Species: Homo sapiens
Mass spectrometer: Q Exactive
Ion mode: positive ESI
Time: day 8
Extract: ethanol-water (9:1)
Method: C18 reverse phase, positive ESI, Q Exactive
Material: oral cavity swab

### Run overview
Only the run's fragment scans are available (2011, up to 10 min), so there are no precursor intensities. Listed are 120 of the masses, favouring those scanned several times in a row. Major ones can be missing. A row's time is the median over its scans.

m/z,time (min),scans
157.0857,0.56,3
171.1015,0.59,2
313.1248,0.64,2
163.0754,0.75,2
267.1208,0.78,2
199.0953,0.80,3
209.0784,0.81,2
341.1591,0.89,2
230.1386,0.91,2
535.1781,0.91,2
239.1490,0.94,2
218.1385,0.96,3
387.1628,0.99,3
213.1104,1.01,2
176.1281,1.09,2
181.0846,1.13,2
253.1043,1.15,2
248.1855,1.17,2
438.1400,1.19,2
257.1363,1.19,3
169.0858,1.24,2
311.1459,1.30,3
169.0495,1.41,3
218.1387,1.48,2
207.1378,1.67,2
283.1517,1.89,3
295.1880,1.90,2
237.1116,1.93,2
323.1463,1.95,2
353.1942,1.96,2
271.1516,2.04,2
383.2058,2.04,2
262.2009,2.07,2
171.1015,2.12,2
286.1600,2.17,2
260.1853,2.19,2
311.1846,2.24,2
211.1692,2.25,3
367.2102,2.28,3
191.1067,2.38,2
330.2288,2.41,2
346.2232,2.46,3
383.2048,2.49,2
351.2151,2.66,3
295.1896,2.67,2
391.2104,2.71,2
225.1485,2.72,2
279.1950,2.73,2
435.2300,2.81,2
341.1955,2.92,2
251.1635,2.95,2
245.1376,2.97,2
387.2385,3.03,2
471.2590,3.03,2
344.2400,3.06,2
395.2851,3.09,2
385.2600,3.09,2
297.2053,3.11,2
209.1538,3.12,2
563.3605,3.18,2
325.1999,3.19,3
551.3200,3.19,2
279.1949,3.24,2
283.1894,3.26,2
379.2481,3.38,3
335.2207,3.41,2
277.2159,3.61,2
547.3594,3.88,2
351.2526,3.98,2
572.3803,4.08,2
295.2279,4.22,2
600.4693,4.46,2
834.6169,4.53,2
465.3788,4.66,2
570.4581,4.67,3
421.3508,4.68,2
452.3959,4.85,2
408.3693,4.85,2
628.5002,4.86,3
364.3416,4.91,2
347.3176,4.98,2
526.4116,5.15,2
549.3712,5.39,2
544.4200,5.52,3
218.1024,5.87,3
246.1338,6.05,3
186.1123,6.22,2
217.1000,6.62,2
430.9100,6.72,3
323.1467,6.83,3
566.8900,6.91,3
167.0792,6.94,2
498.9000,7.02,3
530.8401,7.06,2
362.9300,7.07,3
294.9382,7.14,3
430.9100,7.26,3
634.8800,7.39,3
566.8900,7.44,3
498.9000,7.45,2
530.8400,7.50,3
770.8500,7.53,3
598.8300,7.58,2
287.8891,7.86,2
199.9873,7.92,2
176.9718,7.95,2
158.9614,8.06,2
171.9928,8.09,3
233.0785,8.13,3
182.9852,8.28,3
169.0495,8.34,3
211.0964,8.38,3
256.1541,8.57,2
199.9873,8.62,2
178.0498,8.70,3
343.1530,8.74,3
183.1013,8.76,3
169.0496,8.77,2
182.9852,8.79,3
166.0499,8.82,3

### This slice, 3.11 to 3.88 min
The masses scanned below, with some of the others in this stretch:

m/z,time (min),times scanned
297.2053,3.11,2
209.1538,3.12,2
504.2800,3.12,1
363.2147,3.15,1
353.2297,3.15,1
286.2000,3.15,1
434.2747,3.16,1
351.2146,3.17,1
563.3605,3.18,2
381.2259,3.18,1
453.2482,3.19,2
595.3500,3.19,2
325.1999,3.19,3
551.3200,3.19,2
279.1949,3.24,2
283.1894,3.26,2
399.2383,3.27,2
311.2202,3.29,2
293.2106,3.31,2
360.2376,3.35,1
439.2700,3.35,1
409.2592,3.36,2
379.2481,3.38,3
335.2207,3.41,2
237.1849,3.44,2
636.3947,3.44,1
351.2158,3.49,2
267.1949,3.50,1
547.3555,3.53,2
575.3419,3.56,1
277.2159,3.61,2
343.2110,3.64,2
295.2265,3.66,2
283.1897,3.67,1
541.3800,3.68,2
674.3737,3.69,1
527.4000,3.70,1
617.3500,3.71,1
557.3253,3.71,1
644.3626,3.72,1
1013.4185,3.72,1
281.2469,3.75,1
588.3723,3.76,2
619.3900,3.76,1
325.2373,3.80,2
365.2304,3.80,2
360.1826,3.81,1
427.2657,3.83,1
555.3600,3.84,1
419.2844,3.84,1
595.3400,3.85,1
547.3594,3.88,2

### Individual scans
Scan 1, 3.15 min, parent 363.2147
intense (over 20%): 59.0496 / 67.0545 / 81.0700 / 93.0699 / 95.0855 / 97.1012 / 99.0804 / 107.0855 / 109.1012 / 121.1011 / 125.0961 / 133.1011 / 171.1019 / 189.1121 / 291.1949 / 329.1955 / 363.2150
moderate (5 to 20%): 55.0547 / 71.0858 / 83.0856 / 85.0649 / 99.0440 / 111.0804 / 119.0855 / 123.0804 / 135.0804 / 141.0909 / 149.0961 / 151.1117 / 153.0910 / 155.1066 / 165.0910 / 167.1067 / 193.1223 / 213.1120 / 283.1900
The ion is C21H31O5+. (p = 0.99).
Fragment ions:
  m/z 55.0547 C4H7+
  m/z 59.0496 C3H7O+
  m/z 67.0545 C5H7+
  m/z 71.0858 C5H11+
  m/z 81.0700 C6H9+
  m/z 83.0856 C6H11+
  m/z 85.0649 C5H9O+
  m/z 93.0699 C7H9+
  m/z 95.0855 C7H11+
  m/z 97.1012 C7H13+
  m/z 99.0440 C5H7O2+
  m/z 99.0804 C6H11O+
  m/z 107.0855 C8H11+
  m/z 109.1012 C8H13+
  m/z 111.0804 C7H11O+
  m/z 119.0855 C9H11+
  m/z 141.0909 C8H13O2+
  m/z 151.1117 C10H15O+
  m/z 153.0910 C9H13O2+
  m/z 155.1066 C9H15O2+
  m/z 165.0910 C10H13O2+ loss of C11H18O3
  m/z 167.1067 C10H15O2+ loss of C11H16O3
  m/z 171.1019 C9H15O3+ loss of C12H16O2
  m/z 189.1121 C9H17O4+ loss of C12H14O
  m/z 193.1223 C12H17O2+ loss of C9H14O3
  m/z 213.1120 C11H17O4+ loss of C10H14O
  m/z 283.1900 C16H27O4+ loss of C5H4O
  m/z 291.1949 C18H27O3+ loss of C3H4O2
  m/z 363.2150 C21H31O5+ (precursor)

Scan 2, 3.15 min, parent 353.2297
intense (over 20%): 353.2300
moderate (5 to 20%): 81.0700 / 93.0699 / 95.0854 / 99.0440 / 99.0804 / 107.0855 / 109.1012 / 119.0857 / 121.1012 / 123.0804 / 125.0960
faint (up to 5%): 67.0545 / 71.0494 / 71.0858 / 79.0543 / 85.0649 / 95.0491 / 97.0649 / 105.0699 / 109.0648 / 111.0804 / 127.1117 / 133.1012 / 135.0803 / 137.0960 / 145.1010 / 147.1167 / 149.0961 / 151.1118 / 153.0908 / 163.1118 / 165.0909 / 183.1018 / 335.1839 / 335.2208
The ion is C20H33O5+. (p = 0.98).
Fragment ions:
  m/z 67.0545 C5H7+
  m/z 71.0494 C4H7O+
  m/z 71.0858 C5H11+
  m/z 79.0543 C6H7+
  m/z 81.0700 C6H9+
  m/z 85.0649 C5H9O+
  m/z 93.0699 C7H9+
  m/z 95.0491 C6H7O+
  m/z 95.0854 C7H11+
  m/z 97.0649 C6H9O+
  m/z 99.0440 C5H7O2+
  m/z 99.0804 C6H11O+
  m/z 105.0699 C8H9+
  m/z 107.0855 C8H11+
  m/z 109.0648 C7H9O+
  m/z 109.1012 C8H13+
  m/z 111.0804 C7H11O+
  m/z 119.0857 C9H11+
  m/z 127.1117 C8H15O+
  m/z 137.0960 C9H13O+
  m/z 145.1010 C11H13+
  m/z 147.1167 C11H15+
  m/z 151.1118 C10H15O+
  m/z 153.0908 C9H13O2+
  m/z 163.1118 C11H15O+ loss of C9H18O4
  m/z 165.0909 C10H13O2+ loss of C10H20O3
  m/z 183.1018 C10H15O3+ loss of C10H18O2
  m/z 335.2208 C20H31O4+ loss of H2O
  m/z 353.2300 C20H33O5+ (precursor)

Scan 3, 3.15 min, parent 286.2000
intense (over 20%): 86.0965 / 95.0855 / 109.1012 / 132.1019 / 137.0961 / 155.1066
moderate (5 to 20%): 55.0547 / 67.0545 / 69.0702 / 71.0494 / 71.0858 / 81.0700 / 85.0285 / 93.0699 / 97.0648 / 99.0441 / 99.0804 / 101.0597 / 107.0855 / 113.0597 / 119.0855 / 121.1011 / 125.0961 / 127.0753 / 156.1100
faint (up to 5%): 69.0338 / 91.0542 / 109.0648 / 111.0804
The ion is C15H28NO4+. (p = 1.00). Likely class: Carboxylic acids and derivatives.
Fragment ions:
  m/z 55.0547 C4H7+
  m/z 67.0545 C5H7+
  m/z 69.0338 C4H5O+
  m/z 69.0702 C5H9+
  m/z 71.0494 C4H7O+
  m/z 71.0858 C5H11+
  m/z 81.0700 C6H9+
  m/z 85.0285 C4H5O2+
  m/z 86.0965 C5H12N+
  m/z 91.0542 C7H7+
  m/z 93.0699 C7H9+ loss of C8H19NO4
  m/z 95.0855 C7H11+ loss of C8H17NO4
  m/z 97.0648 C6H9O+ loss of C9H19NO3
  m/z 99.0441 C5H7O2+ loss of C10H21NO2
  m/z 99.0804 C6H11O+ loss of C9H17NO3
  m/z 101.0597 C5H9O2+ loss of C10H19NO2
  m/z 107.0855 C8H11+ loss of C7H17NO4
  m/z 109.0648 C7H9O+ loss of C8H19NO3
  m/z 109.1012 C8H13+ loss of C7H15NO4
  m/z 111.0804 C7H11O+ loss of C8H17NO3
  m/z 113.0597 C6H9O2+ loss of C9H19NO2
  m/z 119.0855 C9H11+
  m/z 127.0753 C7H11O2+ loss of C8H17NO2
  m/z 132.1019 C6H14NO2+ loss of C9H14O2
  m/z 137.0961 C9H13O+ loss of C6H15NO3
  m/z 155.1066 C9H15O2+ loss of C6H13NO2

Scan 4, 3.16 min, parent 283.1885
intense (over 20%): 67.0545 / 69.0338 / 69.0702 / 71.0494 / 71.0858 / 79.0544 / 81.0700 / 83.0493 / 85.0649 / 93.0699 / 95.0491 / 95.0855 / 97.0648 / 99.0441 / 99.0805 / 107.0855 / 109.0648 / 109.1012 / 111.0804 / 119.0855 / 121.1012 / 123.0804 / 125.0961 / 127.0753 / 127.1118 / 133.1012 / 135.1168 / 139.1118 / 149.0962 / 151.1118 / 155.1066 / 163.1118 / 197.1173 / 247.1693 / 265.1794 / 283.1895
The ion is C16H27O4+. (p = 0.99).
Fragment ions:
  m/z 67.0545 C5H7+
  m/z 69.0338 C4H5O+
  m/z 69.0702 C5H9+
  m/z 71.0494 C4H7O+
  m/z 71.0858 C5H11+
  m/z 79.0544 C6H7+
  m/z 81.0700 C6H9+
  m/z 83.0493 C5H7O+
  m/z 85.0649 C5H9O+ loss of C11H18O3
  m/z 93.0699 C7H9+ loss of C9H18O4
  m/z 95.0491 C6H7O+ loss of C10H20O3
  m/z 95.0855 C7H11+ loss of C9H16O4
  m/z 97.0648 C6H9O+ loss of C10H18O3
  m/z 99.0441 C5H7O2+ loss of C11H20O2
  m/z 99.0805 C6H11O+ loss of C10H16O3
  m/z 107.0855 C8H11+ loss of C8H16O4
  m/z 109.0648 C7H9O+ loss of C9H18O3
  m/z 109.1012 C8H13+ loss of C8H14O4
  m/z 111.0804 C7H11O+ loss of C9H16O3
  m/z 119.0855 C9H11+ loss of C7H16O4
  m/z 127.0753 C7H11O2+ loss of C9H16O2
  m/z 127.1118 C8H15O+ loss of C8H12O3
  m/z 135.1168 C10H15+ loss of C6H12O4
  m/z 139.1118 C9H15O+ loss of C7H12O3
  m/z 151.1118 C10H15O+ loss of C6H12O3
  m/z 155.1066 C9H15O2+ loss of C7H12O2
  m/z 163.1118 C11H15O+ loss of C5H12O3
  m/z 197.1173 C11H17O3+ loss of C5H10O
  m/z 247.1693 C16H23O2+ loss of 2 H2O
  m/z 265.1794 C16H25O3+ loss of H2O
  m/z 283.1895 C16H27O4+ (precursor)

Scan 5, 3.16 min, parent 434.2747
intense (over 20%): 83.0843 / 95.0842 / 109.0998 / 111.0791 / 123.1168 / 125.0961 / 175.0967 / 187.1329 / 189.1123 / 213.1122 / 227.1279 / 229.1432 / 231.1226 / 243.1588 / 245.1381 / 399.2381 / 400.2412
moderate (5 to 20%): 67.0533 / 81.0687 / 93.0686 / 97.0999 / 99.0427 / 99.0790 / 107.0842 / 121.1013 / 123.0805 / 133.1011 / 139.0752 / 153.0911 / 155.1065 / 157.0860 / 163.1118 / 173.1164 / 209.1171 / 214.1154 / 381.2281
Ion C21H40NO8+, likely [M+NH4]+ of C21H36O8; structure open. (p = 0.99).
Fragment ions:
  m/z 67.0533 C5H7+
  m/z 123.1168 C9H15+
  m/z 139.0752 C8H11O2+
  m/z 153.0911 C9H13O2+
  m/z 155.1065 C9H15O2+
  m/z 157.0860 C8H13O3+
  m/z 163.1118 C11H15O+
  m/z 173.1164 C9H17O3+
  m/z 175.0967 C8H15O4+
  m/z 187.1329 C10H19O3+
  m/z 189.1123 C9H17O4+
  m/z 209.1171 C12H17O3+
  m/z 213.1122 C11H17O4+
  m/z 227.1279 C12H19O4+
  m/z 229.1432 C12H21O4+
  m/z 231.1226 C11H19O5+
  m/z 243.1588 C13H23O4+ loss of C8H17NO4
  m/z 245.1381 C12H21O5+ loss of C9H19NO3
  m/z 381.2281 C21H33O6+ loss of 2 H2O + NH3
  m/z 399.2381 C21H35O7+ loss of H2O + NH3

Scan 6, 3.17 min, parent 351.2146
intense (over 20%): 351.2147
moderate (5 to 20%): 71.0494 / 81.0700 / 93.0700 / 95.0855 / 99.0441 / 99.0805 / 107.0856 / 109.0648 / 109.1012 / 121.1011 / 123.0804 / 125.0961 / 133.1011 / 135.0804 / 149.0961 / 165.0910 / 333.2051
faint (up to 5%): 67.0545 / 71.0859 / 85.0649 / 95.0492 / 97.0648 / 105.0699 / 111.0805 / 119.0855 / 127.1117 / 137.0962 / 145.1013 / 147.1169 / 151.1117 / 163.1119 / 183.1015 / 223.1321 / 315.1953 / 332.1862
Ion C18H32NaO5+, likely [M+Na]+ of C18H32O5; structure open. Another ion of the same compound would help confirm this. (p = 0.90).
Fragment ions:
  m/z 67.0545 C5H7+
  m/z 71.0494 C4H7O+
  m/z 71.0859 C5H11+
  m/z 81.0700 C6H9+
  m/z 85.0649 C5H9O+
  m/z 93.0700 C7H9+
  m/z 95.0492 C6H7O+
  m/z 95.0855 C7H11+
  m/z 97.0648 C6H9O+
  m/z 99.0441 C5H7O2+
  m/z 99.0805 C6H11O+
  m/z 105.0699 C8H9+
  m/z 107.0856 C8H11+
  m/z 109.0648 C7H9O+
  m/z 109.1012 C8H13+
  m/z 111.0805 C7H11O+
  m/z 119.0855 C9H11+
  m/z 127.1117 C8H15O+
  m/z 137.0962 C9H13O+
  m/z 145.1013 C11H13+
  m/z 147.1169 C11H15+
  m/z 151.1117 C10H15O+
  m/z 163.1119 C11H15O+
  m/z 165.0910 C10H13O2+
  m/z 183.1015 C10H15O3+ loss of C8H17NaO2
  m/z 223.1321 C13H19O3+
  m/z 333.2051 C18H30NaO4+ loss of H2O
  m/z 351.2147 C18H32NaO5+ (precursor)

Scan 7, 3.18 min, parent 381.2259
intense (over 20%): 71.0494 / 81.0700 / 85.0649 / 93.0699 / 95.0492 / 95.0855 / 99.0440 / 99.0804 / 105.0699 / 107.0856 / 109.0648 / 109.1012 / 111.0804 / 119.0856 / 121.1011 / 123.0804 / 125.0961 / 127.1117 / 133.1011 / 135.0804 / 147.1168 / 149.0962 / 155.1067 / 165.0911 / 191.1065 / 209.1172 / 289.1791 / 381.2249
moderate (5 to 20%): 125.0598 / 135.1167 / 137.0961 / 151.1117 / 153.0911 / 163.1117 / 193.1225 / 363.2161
Elutes with scan 5, and the two masses fit one molecule, C21H36O8, as [M+NH4]+ there and [M+H-2H2O]+ here. So this ion is probably C21H33O6+.
Fragment ions:
  m/z 71.0494 C4H7O+
  m/z 81.0700 C6H9+
  m/z 85.0649 C5H9O+
  m/z 93.0699 C7H9+
  m/z 95.0492 C6H7O+
  m/z 95.0855 C7H11+
  m/z 99.0440 C5H7O2+
  m/z 99.0804 C6H11O+
  m/z 105.0699 C8H9+
  m/z 107.0856 C8H11+
  m/z 109.0648 C7H9O+
  m/z 109.1012 C8H13+
  m/z 111.0804 C7H11O+
  m/z 119.0856 C9H11+
  m/z 125.0598 C7H9O2+
  m/z 127.1117 C8H15O+
  m/z 135.1167 C10H15+
  m/z 137.0961 C9H13O+
  m/z 147.1168 C11H15+
  m/z 151.1117 C10H15O+
  m/z 153.0911 C9H13O2+
  m/z 155.1067 C9H15O2+
  m/z 163.1117 C11H15O+
  m/z 165.0911 C10H13O2+
  m/z 191.1065 C12H15O2+ loss of C9H18O4
  m/z 193.1225 C12H17O2+ loss of C9H16O4
  m/z 209.1172 C12H17O3+ loss of C9H16O3
  m/z 289.1791 C18H25O3+ loss of C3H8O3
  m/z 363.2161 C21H31O5+ loss of H2O
  m/z 381.2249 C21H33O6+ (precursor)

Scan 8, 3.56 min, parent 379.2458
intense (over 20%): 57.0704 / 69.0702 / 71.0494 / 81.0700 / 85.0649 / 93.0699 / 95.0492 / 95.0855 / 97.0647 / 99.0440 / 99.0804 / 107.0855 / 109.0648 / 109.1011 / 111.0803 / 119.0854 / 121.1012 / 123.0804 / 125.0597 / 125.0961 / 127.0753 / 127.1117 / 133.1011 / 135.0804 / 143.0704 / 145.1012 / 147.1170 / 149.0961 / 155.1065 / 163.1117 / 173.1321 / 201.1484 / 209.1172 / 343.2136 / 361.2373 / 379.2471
Ion formula probably C22H35O5+. (p = 0.74).
Fragment ions:
  m/z 57.0704 C4H9+
  m/z 69.0702 C5H9+
  m/z 71.0494 C4H7O+
  m/z 81.0700 C6H9+
  m/z 85.0649 C5H9O+
  m/z 93.0699 C7H9+
  m/z 95.0492 C6H7O+
  m/z 95.0855 C7H11+
  m/z 97.0647 C6H9O+
  m/z 99.0440 C5H7O2+
  m/z 99.0804 C6H11O+
  m/z 107.0855 C8H11+
  m/z 109.0648 C7H9O+
  m/z 109.1011 C8H13+
  m/z 111.0803 C7H11O+
  m/z 119.0854 C9H11+
  m/z 125.0597 C7H9O2+
  m/z 127.0753 C7H11O2+
  m/z 127.1117 C8H15O+
  m/z 143.0704 C7H11O3+
  m/z 145.1012 C11H13+
  m/z 147.1170 C11H15+
  m/z 155.1065 C9H15O2+
  m/z 163.1117 C11H15O+
  m/z 173.1321 C13H17+
  m/z 201.1484 C11H21O3+ loss of C11H14O2
  m/z 209.1172 C12H17O3+ loss of C10H18O2
  m/z 361.2373 C22H33O4+ loss of H2O
  m/z 379.2471 C22H35O5+ (precursor)

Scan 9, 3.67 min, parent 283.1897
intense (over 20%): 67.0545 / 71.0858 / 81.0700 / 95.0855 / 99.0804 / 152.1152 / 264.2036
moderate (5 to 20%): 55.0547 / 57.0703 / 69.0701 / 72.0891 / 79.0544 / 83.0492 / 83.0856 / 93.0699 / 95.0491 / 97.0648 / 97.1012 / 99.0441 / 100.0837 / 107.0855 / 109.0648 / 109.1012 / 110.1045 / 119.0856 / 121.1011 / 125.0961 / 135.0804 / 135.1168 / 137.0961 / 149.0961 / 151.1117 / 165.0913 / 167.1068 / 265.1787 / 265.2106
A weak lead: FA 16:3;O2, C16H26O4, [M+H]+. (p = 0.52).
Fragment ions:
  m/z 55.0547 C4H7+
  m/z 57.0703 C4H9+
  m/z 67.0545 C5H7+
  m/z 69.0701 C5H9+
  m/z 71.0858 C5H11+
  m/z 79.0544 C6H7+
  m/z 81.0700 C6H9+
  m/z 83.0492 C5H7O+
  m/z 83.0856 C6H11+
  m/z 93.0699 C7H9+ loss of C9H18O4
  m/z 95.0491 C6H7O+ loss of C10H20O3
  m/z 95.0855 C7H11+ loss of C9H16O4
  m/z 97.0648 C6H9O+ loss of C10H18O3
  m/z 97.1012 C7H13+ loss of C9H14O4
  m/z 99.0441 C5H7O2+ loss of C11H20O2
  m/z 99.0804 C6H11O+ loss of C10H16O3
  m/z 107.0855 C8H11+ loss of C8H16O4
  m/z 109.0648 C7H9O+ loss of C9H18O3
  m/z 109.1012 C8H13+ loss of C8H14O4
  m/z 119.0856 C9H11+ loss of C7H16O4
  m/z 135.1168 C10H15+ loss of C6H12O4
  m/z 137.0961 C9H13O+ loss of C7H14O3
  m/z 151.1117 C10H15O+ loss of C6H12O3
  m/z 165.0913 C10H13O2+ loss of C6H14O2
  m/z 167.1068 C10H15O2+ loss of C6H12O2
  m/z 265.1787 C16H25O3+ loss of H2O

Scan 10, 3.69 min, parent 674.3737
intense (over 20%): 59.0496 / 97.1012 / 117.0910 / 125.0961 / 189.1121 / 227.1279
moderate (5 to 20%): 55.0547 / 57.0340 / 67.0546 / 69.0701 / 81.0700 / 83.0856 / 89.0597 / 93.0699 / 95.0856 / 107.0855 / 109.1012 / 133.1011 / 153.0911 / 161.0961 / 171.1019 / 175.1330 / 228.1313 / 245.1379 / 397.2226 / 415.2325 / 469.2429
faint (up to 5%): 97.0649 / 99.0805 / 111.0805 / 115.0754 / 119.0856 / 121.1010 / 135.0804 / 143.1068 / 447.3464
Low-mass fragments fit 171.1019 C9H15O3+, 109.1012 C8H13+, 107.0855 C8H11+, 97.1012 C7H13+, 95.0856 C7H11+, 93.0699 C7H9+, 89.0597 C4H9O2+, 83.0856 C6H11+, 81.0700 C6H9+, 69.0701 C5H9+, 67.0546 C5H7+, 59.0496 C3H7O+, 57.0340 C3H5O+, 55.0547 C4H7+. Ranked ion formulas (unconfirmed): C33H56NO13+, score 0.50.

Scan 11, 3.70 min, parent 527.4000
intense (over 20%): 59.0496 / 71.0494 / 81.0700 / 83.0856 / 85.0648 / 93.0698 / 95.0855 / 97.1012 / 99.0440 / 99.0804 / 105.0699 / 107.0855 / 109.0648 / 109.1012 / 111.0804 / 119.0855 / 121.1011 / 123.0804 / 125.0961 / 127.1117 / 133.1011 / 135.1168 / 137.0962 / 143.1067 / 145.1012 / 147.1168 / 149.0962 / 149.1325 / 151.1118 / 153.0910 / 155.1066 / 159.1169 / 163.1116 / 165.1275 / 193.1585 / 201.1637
Low-mass fragments fit 159.1169 C12H15+, 149.1325 C11H17+, 147.1168 C11H15+, 145.1012 C11H13+, 137.0962 C9H13O+, 135.1168 C10H15+, 119.0855 C9H11+, 109.1012 C8H13+, 107.0855 C8H11+, 105.0699 C8H9+, 97.1012 C7H13+, 95.0855 C7H11+, 93.0698 C7H9+, 83.0856 C6H11+, 81.0700 C6H9+, 71.0494 C4H7O+, 59.0496 C3H7O+.

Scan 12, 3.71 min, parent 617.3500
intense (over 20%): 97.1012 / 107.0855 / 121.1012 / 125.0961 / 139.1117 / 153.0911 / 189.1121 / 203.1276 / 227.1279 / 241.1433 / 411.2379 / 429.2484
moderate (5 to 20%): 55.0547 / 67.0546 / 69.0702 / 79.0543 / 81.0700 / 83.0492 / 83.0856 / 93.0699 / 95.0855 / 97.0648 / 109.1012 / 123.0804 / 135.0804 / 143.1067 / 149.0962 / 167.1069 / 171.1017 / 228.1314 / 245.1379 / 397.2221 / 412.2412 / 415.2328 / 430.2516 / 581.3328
Ion formula probably C31H53O12+.
Fragment ions:
  m/z 55.0547 C4H7+
  m/z 67.0546 C5H7+
  m/z 69.0702 C5H9+
  m/z 79.0543 C6H7+
  m/z 81.0700 C6H9+
  m/z 83.0492 C5H7O+
  m/z 83.0856 C6H11+
  m/z 93.0699 C7H9+
  m/z 95.0855 C7H11+
  m/z 97.0648 C6H9O+
  m/z 97.1012 C7H13+
  m/z 107.0855 C8H11+
  m/z 109.1012 C8H13+
  m/z 139.1117 C9H15O+
  m/z 143.1067 C8H15O2+
  m/z 153.0911 C9H13O2+
  m/z 167.1069 C10H15O2+
  m/z 171.1017 C9H15O3+
  m/z 189.1121 C9H17O4+
  m/z 203.1276 C10H19O4+
  m/z 227.1279 C12H19O4+
  m/z 241.1433 C13H21O4+
  m/z 245.1379 C12H21O5+
  m/z 397.2221 C21H33O7+
  m/z 411.2379 C22H35O7+
  m/z 415.2328 C21H35O8+
  m/z 429.2484 C22H37O8+ loss of C9H16O4
  m/z 581.3328 C31H49O10+ loss of 2 H2O

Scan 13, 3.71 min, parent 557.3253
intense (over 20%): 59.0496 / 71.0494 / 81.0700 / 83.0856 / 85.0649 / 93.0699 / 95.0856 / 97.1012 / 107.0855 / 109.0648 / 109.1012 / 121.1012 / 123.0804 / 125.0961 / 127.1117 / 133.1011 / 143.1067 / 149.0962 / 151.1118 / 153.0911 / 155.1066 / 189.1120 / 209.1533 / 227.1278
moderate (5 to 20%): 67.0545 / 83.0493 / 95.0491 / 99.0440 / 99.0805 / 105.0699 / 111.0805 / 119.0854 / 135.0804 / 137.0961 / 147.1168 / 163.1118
Low-mass fragments fit 147.1168 C11H15+, 119.0854 C9H11+, 109.1012 C8H13+, 107.0855 C8H11+, 105.0699 C8H9+, 97.1012 C7H13+, 95.0856 C7H11+, 93.0699 C7H9+, 83.0856 C6H11+, 83.0493 C5H7O+, 81.0700 C6H9+, 71.0494 C4H7O+, 67.0545 C5H7+, 59.0496 C3H7O+. Ranked ion formulas (unconfirmed): C36H45O5+, score 0.44.

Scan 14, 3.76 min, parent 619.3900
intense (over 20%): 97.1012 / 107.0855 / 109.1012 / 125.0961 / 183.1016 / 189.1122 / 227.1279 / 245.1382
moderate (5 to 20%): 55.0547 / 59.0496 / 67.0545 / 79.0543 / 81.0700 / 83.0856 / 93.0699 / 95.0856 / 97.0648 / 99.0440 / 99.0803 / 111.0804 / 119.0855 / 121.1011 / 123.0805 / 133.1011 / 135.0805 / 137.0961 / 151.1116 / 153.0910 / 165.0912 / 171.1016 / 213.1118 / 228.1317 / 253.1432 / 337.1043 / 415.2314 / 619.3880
Low-mass fragments fit 119.0855 C9H11+, 109.1012 C8H13+, 107.0855 C8H11+, 97.1012 C7H13+, 95.0856 C7H11+, 93.0699 C7H9+, 83.0856 C6H11+, 81.0700 C6H9+, 79.0543 C6H7+, 67.0545 C5H7+, 59.0496 C3H7O+, 55.0547 C4H7+. Ranked ion formulas (unconfirmed): C28H59O14+, score 0.22.

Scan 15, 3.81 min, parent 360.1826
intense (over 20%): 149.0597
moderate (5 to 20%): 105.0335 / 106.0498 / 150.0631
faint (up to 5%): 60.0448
Ion formula probably C20H26NO5+. (p = 0.53).
Fragment ions:
  m/z 60.0448 C2H6NO+
  m/z 105.0335 C7H5O+
  m/z 106.0498 C3H8NO3+
  m/z 149.0597 C9H9O2+

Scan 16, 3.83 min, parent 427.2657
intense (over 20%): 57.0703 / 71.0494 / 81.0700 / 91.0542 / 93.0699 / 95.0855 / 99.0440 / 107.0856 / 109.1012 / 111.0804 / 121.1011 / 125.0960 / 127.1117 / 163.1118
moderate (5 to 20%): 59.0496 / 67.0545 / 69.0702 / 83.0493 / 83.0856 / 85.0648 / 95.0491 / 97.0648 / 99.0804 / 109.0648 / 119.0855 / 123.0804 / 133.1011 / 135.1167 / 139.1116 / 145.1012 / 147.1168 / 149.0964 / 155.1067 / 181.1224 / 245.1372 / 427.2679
Low-mass fragments fit 147.1168 C11H15+, 145.1012 C11H13+, 135.1167 C10H15+, 119.0855 C9H11+, 109.1012 C8H13+, 107.0856 C8H11+, 95.0855 C7H11+, 93.0699 C7H9+, 91.0542 C7H7+, 83.0856 C6H11+, 83.0493 C5H7O+, 81.0700 C6H9+, 71.0494 C4H7O+, 69.0702 C5H9+, 67.0545 C5H7+, 59.0496 C3H7O+, 57.0703 C4H9+. Possible markers: 91.0542 (benzyl or tropylium). Ranked ion formulas (unconfirmed): C21H40NaO7+, score 0.14.

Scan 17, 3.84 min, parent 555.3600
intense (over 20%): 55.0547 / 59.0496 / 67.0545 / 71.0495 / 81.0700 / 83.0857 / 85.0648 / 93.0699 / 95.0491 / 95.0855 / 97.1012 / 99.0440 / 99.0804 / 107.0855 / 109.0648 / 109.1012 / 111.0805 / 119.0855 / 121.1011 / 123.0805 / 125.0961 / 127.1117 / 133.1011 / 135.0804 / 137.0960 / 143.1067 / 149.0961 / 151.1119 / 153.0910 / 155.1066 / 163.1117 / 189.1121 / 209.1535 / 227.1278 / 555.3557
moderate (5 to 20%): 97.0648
Low-mass fragments fit 151.1119 C10H15O+, 119.0855 C9H11+, 109.1012 C8H13+, 107.0855 C8H11+, 97.1012 C7H13+, 95.0855 C7H11+, 93.0699 C7H9+, 83.0857 C6H11+, 81.0700 C6H9+, 71.0495 C4H7O+, 67.0545 C5H7+, 59.0496 C3H7O+, 55.0547 C4H7+. Ranked ion formulas (unconfirmed): C34H52O4P+, score 0.13.

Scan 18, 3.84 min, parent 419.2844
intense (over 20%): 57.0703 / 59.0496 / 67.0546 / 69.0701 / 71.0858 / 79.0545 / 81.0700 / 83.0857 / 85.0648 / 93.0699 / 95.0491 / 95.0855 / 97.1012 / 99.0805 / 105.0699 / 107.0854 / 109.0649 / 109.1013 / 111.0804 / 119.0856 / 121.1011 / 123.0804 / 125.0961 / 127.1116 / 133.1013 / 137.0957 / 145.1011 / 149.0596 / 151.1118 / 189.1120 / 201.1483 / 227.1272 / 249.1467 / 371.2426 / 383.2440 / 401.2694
Low-mass fragments fit 151.1118 C10H15O+, 145.1011 C11H13+, 119.0856 C9H11+, 109.1013 C8H13+, 109.0649 C7H9O+, 107.0854 C8H11+, 105.0699 C8H9+, 97.1012 C7H13+, 95.0855 C7H11+, 93.0699 C7H9+, 83.0857 C6H11+, 81.0700 C6H9+, 79.0545 C6H7+, 71.0858 C5H11+, 69.0701 C5H9+, 67.0546 C5H7+, 59.0496 C3H7O+, 57.0703 C4H9+.

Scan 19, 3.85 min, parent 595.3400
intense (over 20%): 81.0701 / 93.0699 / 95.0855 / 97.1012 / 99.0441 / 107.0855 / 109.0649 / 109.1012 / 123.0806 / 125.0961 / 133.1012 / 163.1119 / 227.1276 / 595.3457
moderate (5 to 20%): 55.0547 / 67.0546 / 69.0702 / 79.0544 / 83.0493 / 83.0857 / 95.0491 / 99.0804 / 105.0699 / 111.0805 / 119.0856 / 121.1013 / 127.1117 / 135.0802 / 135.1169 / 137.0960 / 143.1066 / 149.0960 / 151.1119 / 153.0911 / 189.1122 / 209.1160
Low-mass fragments fit 163.1119 C11H15O+, 151.1119 C10H15O+, 135.1169 C10H15+, 119.0856 C9H11+, 111.0805 C7H11O+, 109.1012 C8H13+, 109.0649 C7H9O+, 107.0855 C8H11+, 105.0699 C8H9+, 97.1012 C7H13+, 95.0855 C7H11+, 93.0699 C7H9+, 83.0857 C6H11+, 83.0493 C5H7O+, 81.0701 C6H9+, 79.0544 C6H7+, 69.0702 C5H9+, 67.0546 C5H7+, 55.0547 C4H7+. Ranked ion formulas (unconfirmed): C39H47O5+, score 0.29.

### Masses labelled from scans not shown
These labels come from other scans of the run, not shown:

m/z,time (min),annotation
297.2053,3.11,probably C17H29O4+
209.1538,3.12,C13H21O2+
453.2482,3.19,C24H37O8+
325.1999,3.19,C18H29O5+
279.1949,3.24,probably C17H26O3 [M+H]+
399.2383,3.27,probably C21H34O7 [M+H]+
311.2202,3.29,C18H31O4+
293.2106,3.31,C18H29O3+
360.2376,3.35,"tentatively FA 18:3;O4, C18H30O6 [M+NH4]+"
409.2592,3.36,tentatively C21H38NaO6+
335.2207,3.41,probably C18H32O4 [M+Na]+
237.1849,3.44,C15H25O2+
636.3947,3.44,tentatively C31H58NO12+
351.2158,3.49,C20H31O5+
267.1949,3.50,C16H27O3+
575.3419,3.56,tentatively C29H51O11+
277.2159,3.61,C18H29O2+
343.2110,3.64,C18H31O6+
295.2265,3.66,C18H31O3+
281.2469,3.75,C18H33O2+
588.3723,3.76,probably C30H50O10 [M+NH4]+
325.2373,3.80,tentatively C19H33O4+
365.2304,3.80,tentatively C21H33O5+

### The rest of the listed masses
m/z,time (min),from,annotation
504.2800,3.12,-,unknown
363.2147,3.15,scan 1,C21H31O5+
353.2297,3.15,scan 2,C20H33O5+
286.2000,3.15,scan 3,C15H28NO4+
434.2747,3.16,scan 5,probably C21H36O8 [M+NH4]+
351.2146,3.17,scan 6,probably C18H32O5 [M+Na]+
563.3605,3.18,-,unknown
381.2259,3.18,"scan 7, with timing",probably [M+H-2H2O]+ of the molecule that gives 434.2747 (C21H36O8)
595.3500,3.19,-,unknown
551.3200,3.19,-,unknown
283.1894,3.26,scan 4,C16H27O4+
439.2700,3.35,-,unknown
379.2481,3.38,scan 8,tentatively C22H35O5+
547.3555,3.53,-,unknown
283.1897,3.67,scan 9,"tentatively FA 16:3;O2, C16H26O4 [M+H]+"
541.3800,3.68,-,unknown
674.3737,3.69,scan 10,unknown
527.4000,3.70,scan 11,unknown
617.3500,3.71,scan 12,tentatively C31H53O12+
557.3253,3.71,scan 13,unknown
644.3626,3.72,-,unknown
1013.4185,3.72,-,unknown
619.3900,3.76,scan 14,unknown
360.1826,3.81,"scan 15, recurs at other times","tentatively C20H26NO5+ (perhaps background, or a peak's tail)"
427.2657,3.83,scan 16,unknown
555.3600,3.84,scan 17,unknown
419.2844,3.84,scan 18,unknown
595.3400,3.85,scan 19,unknown
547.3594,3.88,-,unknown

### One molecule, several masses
- At 3.16 min, 2 masses probably come from one molecule, C21H36O8: 434.2747 [M+NH4]+ and 381.2259 [M+H-2H2O]+.